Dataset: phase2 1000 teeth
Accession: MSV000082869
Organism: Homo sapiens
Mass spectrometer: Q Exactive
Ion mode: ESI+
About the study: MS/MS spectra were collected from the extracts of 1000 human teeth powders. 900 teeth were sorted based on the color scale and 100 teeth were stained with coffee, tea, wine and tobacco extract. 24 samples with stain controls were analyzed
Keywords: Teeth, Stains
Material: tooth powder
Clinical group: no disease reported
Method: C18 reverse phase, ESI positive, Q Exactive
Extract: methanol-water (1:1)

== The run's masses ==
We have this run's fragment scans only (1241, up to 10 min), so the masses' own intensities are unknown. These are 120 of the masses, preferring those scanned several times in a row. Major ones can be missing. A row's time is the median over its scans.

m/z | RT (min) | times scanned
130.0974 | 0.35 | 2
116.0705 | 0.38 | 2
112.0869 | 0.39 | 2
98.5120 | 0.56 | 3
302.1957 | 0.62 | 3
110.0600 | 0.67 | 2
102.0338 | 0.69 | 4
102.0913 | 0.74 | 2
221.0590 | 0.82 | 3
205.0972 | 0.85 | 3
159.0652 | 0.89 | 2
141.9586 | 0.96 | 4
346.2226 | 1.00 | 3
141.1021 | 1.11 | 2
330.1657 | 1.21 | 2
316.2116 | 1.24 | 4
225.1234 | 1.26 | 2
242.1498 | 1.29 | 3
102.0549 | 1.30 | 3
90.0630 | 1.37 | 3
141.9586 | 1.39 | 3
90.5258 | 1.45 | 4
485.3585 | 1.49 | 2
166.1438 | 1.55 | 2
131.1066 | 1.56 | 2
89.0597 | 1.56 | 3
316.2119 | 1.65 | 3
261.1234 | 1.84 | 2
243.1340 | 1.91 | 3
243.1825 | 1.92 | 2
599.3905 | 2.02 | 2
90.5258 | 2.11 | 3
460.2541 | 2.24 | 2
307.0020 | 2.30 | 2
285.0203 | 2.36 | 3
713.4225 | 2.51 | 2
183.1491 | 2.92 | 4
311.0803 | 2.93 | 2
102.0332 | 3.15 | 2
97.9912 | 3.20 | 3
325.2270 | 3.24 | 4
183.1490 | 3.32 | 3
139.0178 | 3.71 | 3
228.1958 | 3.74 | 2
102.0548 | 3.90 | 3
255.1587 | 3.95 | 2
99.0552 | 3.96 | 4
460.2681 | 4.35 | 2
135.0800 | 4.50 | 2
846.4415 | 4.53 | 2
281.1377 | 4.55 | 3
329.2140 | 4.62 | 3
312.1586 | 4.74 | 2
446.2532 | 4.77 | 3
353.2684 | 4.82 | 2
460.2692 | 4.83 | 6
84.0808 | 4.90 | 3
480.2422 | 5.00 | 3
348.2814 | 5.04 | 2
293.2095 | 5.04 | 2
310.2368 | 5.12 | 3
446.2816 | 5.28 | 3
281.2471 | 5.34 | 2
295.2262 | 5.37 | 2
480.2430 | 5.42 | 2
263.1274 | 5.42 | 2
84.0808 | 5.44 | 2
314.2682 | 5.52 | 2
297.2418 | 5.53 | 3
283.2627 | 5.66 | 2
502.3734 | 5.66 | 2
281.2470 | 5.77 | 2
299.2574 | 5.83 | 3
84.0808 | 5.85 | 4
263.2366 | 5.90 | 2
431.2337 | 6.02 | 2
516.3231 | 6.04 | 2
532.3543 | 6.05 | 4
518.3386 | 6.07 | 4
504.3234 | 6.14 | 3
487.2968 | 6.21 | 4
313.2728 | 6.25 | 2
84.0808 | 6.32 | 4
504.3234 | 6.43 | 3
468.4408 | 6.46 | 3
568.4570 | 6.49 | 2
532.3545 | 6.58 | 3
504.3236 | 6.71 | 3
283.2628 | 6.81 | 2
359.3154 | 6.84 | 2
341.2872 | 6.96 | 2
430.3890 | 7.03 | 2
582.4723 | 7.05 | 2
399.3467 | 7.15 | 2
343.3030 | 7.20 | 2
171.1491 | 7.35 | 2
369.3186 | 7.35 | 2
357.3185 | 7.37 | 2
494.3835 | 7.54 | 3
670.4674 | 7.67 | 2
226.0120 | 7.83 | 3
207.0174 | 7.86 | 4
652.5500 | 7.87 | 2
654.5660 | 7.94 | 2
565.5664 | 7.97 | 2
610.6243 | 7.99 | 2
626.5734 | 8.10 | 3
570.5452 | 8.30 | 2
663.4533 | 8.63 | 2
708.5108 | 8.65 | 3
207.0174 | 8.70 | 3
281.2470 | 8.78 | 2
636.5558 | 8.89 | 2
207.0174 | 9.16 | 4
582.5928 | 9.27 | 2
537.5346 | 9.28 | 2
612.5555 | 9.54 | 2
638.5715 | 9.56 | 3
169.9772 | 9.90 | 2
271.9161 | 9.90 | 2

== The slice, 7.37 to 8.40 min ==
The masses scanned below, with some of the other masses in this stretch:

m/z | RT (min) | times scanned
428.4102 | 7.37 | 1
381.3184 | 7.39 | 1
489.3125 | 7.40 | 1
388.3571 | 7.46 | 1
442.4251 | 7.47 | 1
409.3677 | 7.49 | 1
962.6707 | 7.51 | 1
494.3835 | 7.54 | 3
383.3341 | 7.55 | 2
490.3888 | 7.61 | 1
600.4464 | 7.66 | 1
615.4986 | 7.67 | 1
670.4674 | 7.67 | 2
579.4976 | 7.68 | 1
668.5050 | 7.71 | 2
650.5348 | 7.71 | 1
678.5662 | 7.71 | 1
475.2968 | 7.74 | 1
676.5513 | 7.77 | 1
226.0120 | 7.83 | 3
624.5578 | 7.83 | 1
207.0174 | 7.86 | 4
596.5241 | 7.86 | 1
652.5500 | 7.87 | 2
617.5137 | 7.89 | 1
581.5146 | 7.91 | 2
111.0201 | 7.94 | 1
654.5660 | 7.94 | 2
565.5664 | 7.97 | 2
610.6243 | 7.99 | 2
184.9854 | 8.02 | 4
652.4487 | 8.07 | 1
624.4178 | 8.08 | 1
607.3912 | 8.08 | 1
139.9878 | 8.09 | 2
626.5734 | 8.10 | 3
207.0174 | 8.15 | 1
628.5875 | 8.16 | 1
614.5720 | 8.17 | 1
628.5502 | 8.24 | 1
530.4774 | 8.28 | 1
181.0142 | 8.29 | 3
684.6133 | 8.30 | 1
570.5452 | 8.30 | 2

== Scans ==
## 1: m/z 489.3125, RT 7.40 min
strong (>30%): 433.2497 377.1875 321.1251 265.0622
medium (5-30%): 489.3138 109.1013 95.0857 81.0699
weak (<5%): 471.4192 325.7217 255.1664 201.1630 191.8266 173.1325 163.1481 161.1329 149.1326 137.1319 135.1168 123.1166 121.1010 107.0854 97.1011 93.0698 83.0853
Likely formula C29H45O4P ([M+H]+, ion C29H46O4P+).
Ranked candidates for C29H45O4P [M+H]+:
bis(2,4-ditert-butylphenyl) methyl phosphate, COP(=O)(Oc1ccc(C(C)(C)C)cc1C(C)(C)C)Oc1ccc(C(C)(C)C)cc1C(C)(C)C, p=0.16
not listed, p=0.84
Assigned peaks:
m/z 81.0699 C6H9+
m/z 95.0857 C7H11+
m/z 109.1013 C8H13+
m/z 265.0622 C13H14O4P+
m/z 321.1251 C17H22O4P+
m/z 377.1875 C21H30O4P+
m/z 433.2497 C25H38O4P+ (C4H8 lost)
m/z 489.3138 precursor

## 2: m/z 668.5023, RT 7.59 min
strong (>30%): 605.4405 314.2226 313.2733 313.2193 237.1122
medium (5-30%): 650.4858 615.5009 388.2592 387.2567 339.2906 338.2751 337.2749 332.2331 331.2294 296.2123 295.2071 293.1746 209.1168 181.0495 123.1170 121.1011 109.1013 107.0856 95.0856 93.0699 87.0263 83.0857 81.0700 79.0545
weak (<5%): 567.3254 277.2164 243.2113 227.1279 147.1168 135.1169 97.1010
Fragments with one fitting formula: 123.1170 C9H15+, 121.1011 C9H13+, 109.1013 C8H13+, 107.0856 C8H11+, 95.0856 C7H11+, 93.0699 C7H9+, 83.0857 C6H11+, 81.0700 C6H9+, 79.0545 C6H7+. Formula: undetermined. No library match.

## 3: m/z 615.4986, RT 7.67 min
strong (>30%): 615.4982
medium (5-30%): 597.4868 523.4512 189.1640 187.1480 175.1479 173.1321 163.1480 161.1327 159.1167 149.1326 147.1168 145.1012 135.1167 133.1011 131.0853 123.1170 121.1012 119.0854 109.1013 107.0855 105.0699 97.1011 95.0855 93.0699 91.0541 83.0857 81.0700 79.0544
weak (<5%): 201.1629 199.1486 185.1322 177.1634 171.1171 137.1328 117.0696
Ion formula C39H67O5+; adduct and structure open. Likely class: Glycerolipids.
Assigned peaks:
m/z 79.0544 C6H7+
m/z 81.0700 C6H9+
m/z 83.0857 C6H11+
m/z 91.0541 C7H7+
m/z 93.0699 C7H9+
m/z 95.0855 C7H11+
m/z 97.1011 C7H13+
m/z 105.0699 C8H9+
m/z 107.0855 C8H11+
m/z 109.1013 C8H13+
m/z 117.0696 C9H9+
m/z 119.0854 C9H11+
m/z 121.1012 C9H13+
m/z 123.1170 C9H15+
m/z 131.0853 C10H11+
m/z 133.1011 C10H13+
m/z 135.1167 C10H15+
m/z 137.1328 C10H17+
m/z 145.1012 C11H13+
m/z 147.1168 C11H15+
m/z 149.1326 C11H17+
m/z 159.1167 C12H15+
m/z 161.1327 C12H17+
m/z 163.1480 C12H19+
m/z 171.1171 C13H15+
m/z 173.1321 C13H17+
m/z 175.1479 C13H19+
m/z 177.1634 C13H21+
m/z 185.1322 C14H17+
m/z 187.1480 C14H19+
m/z 189.1640 C14H21+
m/z 199.1486 C15H19+
m/z 201.1629 C15H21+
m/z 523.4512 C36H59O2+ (C3H8O3 lost)
m/z 597.4868 C39H65O4+ (H2O lost)
m/z 615.4982 precursor

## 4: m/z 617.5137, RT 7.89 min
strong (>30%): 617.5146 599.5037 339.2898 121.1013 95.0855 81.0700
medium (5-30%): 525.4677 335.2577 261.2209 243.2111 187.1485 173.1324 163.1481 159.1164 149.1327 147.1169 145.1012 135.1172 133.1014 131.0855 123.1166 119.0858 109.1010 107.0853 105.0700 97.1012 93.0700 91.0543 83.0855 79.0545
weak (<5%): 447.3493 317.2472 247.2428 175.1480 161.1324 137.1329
Best ion formula, uncertain: C39H69O5+.
Assigned peaks:
m/z 79.0545 C6H7+
m/z 81.0700 C6H9+
m/z 83.0855 C6H11+
m/z 91.0543 C7H7+
m/z 93.0700 C7H9+
m/z 95.0855 C7H11+
m/z 97.1012 C7H13+
m/z 105.0700 C8H9+
m/z 107.0853 C8H11+
m/z 109.1010 C8H13+
m/z 119.0858 C9H11+
m/z 121.1013 C9H13+
m/z 123.1166 C9H15+
m/z 131.0855 C10H11+
m/z 133.1014 C10H13+
m/z 135.1172 C10H15+
m/z 137.1329 C10H17+
m/z 145.1012 C11H13+
m/z 147.1169 C11H15+
m/z 149.1327 C11H17+
m/z 159.1164 C12H15+
m/z 161.1324 C12H17+
m/z 163.1481 C12H19+
m/z 173.1324 C13H17+
m/z 175.1480 C13H19+
m/z 187.1485 C14H19+
m/z 243.2111 C18H27+
m/z 247.2428 C18H31+
m/z 261.2209 C18H29O+
m/z 317.2472 C21H33O2+
m/z 335.2577 C21H35O3+
m/z 339.2898 C21H39O3+
m/z 525.4677 C36H61O2+ (C3H8O3 lost)
m/z 599.5037 C39H67O4+ (H2O lost)
m/z 617.5146 precursor

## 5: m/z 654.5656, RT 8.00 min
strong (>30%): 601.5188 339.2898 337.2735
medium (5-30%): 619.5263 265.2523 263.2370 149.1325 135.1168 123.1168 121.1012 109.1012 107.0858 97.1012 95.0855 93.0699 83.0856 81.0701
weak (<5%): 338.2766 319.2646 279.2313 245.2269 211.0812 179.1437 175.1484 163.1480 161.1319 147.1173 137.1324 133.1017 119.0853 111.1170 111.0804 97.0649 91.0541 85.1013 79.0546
Likely formula C39H72O6 ([M+NH4]+, ion C39H76NO6+).
Assigned peaks:
m/z 79.0546 C6H7+
m/z 81.0701 C6H9+
m/z 83.0856 C6H11+
m/z 93.0699 C7H9+
m/z 95.0855 C7H11+
m/z 97.1012 C7H13+
m/z 107.0858 C8H11+
m/z 109.1012 C8H13+
m/z 121.1012 C9H13+
m/z 123.1168 C9H15+
m/z 135.1168 C10H15+
m/z 149.1325 C11H17+
m/z 163.1480 C12H19+
m/z 263.2370 C18H31O+
m/z 265.2523 C18H33O+
m/z 337.2735 C21H37O3+
m/z 339.2898 C21H39O3+
m/z 601.5188 C39H69O4+ (2 H2O + NH3 lost)

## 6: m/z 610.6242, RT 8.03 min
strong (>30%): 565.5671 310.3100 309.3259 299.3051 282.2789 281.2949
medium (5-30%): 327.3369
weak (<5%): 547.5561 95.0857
Losses from the precursor: C2H7N to 565.5671. Formula candidates: C38H80N3O2+ 0.82. Top candidate: [M+H]+ of C38H79N3O2. Assuming C38H80N3O2+: assigned ions: 565.5671 C36H73N2O2+, 327.3369 C20H43N2O+, 310.3100 C20H40NO+, 309.3259 C20H41N2+, 299.3051 C18H39N2O+, 282.2789 C18H36NO+, 281.2949 C18H37N2+. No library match.

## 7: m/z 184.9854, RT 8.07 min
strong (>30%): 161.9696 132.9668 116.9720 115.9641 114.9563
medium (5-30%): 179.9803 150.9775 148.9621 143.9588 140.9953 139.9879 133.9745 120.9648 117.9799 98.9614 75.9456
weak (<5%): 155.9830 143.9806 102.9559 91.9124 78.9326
Reads as inorganic or metal-containing ion.

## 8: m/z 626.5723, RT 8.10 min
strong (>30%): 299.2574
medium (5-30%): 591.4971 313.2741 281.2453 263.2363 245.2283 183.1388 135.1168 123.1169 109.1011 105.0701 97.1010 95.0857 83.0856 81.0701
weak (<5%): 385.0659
Best ion formula, uncertain: C38H76NO5+.
Assigned peaks:
m/z 81.0701 C6H9+
m/z 83.0856 C6H11+
m/z 95.0857 C7H11+
m/z 97.1010 C7H13+
m/z 105.0701 C8H9+
m/z 109.1011 C8H13+
m/z 123.1169 C9H15+
m/z 135.1168 C10H15+
m/z 183.1388 C11H19O2+
m/z 263.2363 C18H31O+
m/z 299.2574 C18H35O3+
m/z 313.2741 C19H37O3+

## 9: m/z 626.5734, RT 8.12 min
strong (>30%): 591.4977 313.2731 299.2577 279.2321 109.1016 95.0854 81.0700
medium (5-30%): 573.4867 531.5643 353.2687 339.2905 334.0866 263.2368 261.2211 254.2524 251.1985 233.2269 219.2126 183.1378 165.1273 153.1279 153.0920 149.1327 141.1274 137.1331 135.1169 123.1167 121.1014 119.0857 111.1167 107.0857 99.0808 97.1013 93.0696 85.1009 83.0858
Best ion formula, uncertain: C38H76NO5+. A better scan would help confirm this.
Assigned peaks:
m/z 81.0700 C6H9+
m/z 83.0858 C6H11+
m/z 85.1009 C6H13+
m/z 93.0696 C7H9+
m/z 95.0854 C7H11+
m/z 97.1013 C7H13+
m/z 99.0808 C6H11O+
m/z 107.0857 C8H11+
m/z 109.1016 C8H13+
m/z 111.1167 C8H15+
m/z 119.0857 C9H11+
m/z 121.1014 C9H13+
m/z 123.1167 C9H15+
m/z 135.1169 C10H15+
m/z 137.1331 C10H17+
m/z 141.1274 C9H17O+
m/z 149.1327 C11H17+
m/z 153.0920 C9H13O2+
m/z 153.1279 C10H17O+
m/z 165.1273 C11H17O+
m/z 183.1378 C11H19O2+
m/z 233.2269 C17H29+
m/z 261.2211 C18H29O+
m/z 263.2368 C18H31O+
m/z 279.2321 C18H31O2+
m/z 299.2577 C18H35O3+
m/z 313.2731 C19H37O3+
m/z 339.2905 C21H39O3+

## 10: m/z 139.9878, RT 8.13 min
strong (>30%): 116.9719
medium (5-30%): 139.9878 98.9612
Reads as inorganic or metal-containing ion. A better scan would help confirm this.

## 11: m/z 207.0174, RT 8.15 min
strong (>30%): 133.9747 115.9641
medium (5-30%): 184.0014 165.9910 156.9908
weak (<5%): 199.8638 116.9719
Reads as inorganic or metal-containing ion. A better scan would help confirm this.

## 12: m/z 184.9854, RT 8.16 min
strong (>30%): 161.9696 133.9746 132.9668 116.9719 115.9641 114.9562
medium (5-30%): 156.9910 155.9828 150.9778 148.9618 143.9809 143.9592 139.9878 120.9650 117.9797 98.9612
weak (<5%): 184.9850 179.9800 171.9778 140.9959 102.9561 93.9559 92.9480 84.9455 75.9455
Reads as inorganic or metal-containing ion.

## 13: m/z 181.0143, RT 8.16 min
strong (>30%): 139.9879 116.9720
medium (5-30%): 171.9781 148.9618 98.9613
Reads as inorganic or metal-containing ion.

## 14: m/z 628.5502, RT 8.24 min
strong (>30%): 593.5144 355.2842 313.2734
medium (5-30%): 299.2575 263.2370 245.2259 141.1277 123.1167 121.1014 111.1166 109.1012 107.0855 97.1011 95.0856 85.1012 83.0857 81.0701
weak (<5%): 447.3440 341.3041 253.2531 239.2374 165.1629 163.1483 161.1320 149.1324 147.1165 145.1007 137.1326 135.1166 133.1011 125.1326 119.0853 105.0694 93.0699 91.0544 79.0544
Best ion formula, uncertain: C37H74NO6+.
Assigned peaks:
m/z 81.0701 C6H9+
m/z 83.0857 C6H11+
m/z 85.1012 C6H13+
m/z 93.0699 C7H9+
m/z 95.0856 C7H11+
m/z 97.1011 C7H13+
m/z 107.0855 C8H11+
m/z 109.1012 C8H13+
m/z 111.1166 C8H15+
m/z 121.1014 C9H13+
m/z 123.1167 C9H15+
m/z 133.1011 C10H13+
m/z 141.1277 C9H17O+
m/z 161.1320 C12H17+
m/z 245.2259 C18H29+
m/z 263.2370 C18H31O+
m/z 299.2575 C18H35O3+
m/z 313.2734 C19H37O3+
m/z 341.3041 C21H41O3+
m/z 355.2842 C21H39O4+
m/z 593.5144 C37H69O5+ (H2O + NH3 lost)

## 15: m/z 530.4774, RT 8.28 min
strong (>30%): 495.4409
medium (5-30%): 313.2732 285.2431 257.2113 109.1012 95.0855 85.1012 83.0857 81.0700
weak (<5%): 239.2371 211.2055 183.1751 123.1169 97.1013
Best ion formula, uncertain: C31H64NO5+.
Assigned peaks:
m/z 81.0700 C6H9+
m/z 83.0857 C6H11+
m/z 85.1012 C6H13+
m/z 95.0855 C7H11+
m/z 97.1013 C7H13+
m/z 109.1012 C8H13+
m/z 123.1169 C9H15+
m/z 183.1751 C12H23O+
m/z 257.2113 C15H29O3+
m/z 285.2431 C17H33O3+
m/z 313.2732 C19H37O3+
m/z 495.4409 C31H59O4+ (H2O + NH3 lost)

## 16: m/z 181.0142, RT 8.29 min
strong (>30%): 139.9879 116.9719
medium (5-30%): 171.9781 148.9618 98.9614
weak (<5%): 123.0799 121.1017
Reads as inorganic or metal-containing ion.

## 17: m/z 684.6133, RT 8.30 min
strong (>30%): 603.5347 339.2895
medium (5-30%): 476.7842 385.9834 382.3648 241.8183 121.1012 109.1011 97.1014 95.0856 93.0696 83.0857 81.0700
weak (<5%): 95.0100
Best ion formula, uncertain: C41H82NO6+.
Assigned peaks:
m/z 81.0700 C6H9+
m/z 83.0857 C6H11+
m/z 93.0696 C7H9+
m/z 95.0856 C7H11+
m/z 97.1014 C7H13+
m/z 109.1011 C8H13+
m/z 121.1012 C9H13+
m/z 339.2895 C21H39O3+
m/z 603.5347 C39H71O4+

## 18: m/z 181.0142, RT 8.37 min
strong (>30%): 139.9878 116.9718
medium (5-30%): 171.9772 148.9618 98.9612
Reads as inorganic or metal-containing ion.

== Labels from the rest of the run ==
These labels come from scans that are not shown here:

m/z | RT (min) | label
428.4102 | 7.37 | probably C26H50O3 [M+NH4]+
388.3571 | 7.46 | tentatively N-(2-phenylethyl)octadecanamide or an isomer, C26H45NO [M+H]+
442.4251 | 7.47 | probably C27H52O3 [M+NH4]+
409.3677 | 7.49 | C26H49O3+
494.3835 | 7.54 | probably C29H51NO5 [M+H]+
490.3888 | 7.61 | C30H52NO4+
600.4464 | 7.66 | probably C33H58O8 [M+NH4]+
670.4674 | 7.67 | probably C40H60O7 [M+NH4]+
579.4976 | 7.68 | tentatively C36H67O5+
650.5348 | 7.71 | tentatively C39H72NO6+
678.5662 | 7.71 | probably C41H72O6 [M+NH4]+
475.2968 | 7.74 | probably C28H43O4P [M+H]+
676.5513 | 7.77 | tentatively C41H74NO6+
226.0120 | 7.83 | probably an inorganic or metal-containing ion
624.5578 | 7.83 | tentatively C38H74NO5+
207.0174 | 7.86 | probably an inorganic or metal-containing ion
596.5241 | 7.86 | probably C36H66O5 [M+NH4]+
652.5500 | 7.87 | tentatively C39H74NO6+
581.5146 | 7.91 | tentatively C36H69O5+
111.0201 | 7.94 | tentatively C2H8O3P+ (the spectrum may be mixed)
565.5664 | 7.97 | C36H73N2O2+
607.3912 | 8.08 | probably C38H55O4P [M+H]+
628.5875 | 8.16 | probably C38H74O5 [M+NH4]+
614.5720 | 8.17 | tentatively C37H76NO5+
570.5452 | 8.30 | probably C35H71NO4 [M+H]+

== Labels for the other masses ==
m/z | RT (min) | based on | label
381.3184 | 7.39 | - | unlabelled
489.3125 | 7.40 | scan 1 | probably C29H45O4P [M+H]+
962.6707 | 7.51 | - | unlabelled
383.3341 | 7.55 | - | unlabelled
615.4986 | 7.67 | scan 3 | C39H67O5+
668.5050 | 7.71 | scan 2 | unlabelled
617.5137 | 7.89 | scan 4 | tentatively C39H69O5+
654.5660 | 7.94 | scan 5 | probably C39H72O6 [M+NH4]+
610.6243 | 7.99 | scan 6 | unlabelled
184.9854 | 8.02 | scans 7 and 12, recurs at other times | probably an inorganic or metal-containing ion (perhaps background, or a peak's tail)
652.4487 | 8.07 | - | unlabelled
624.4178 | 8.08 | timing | probably [M+NH4]+ of the molecule that gives 607.3912 (C38H55O4P)
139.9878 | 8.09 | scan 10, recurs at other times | probably an inorganic or metal-containing ion (perhaps background, or a peak's tail)
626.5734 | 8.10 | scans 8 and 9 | tentatively C38H76NO5+
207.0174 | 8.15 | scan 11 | probably an inorganic or metal-containing ion
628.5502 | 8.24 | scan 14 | tentatively C37H74NO6+
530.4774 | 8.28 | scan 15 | tentatively C31H64NO5+
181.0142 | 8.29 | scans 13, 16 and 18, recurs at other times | probably an inorganic or metal-containing ion (perhaps background, or a peak's tail)
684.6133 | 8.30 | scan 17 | tentatively C41H82NO6+

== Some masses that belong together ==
- At 8.08 min, 2 masses probably come from one molecule, C38H55O4P: 607.3912 [M+H]+ and 624.4178 [M+NH4]+.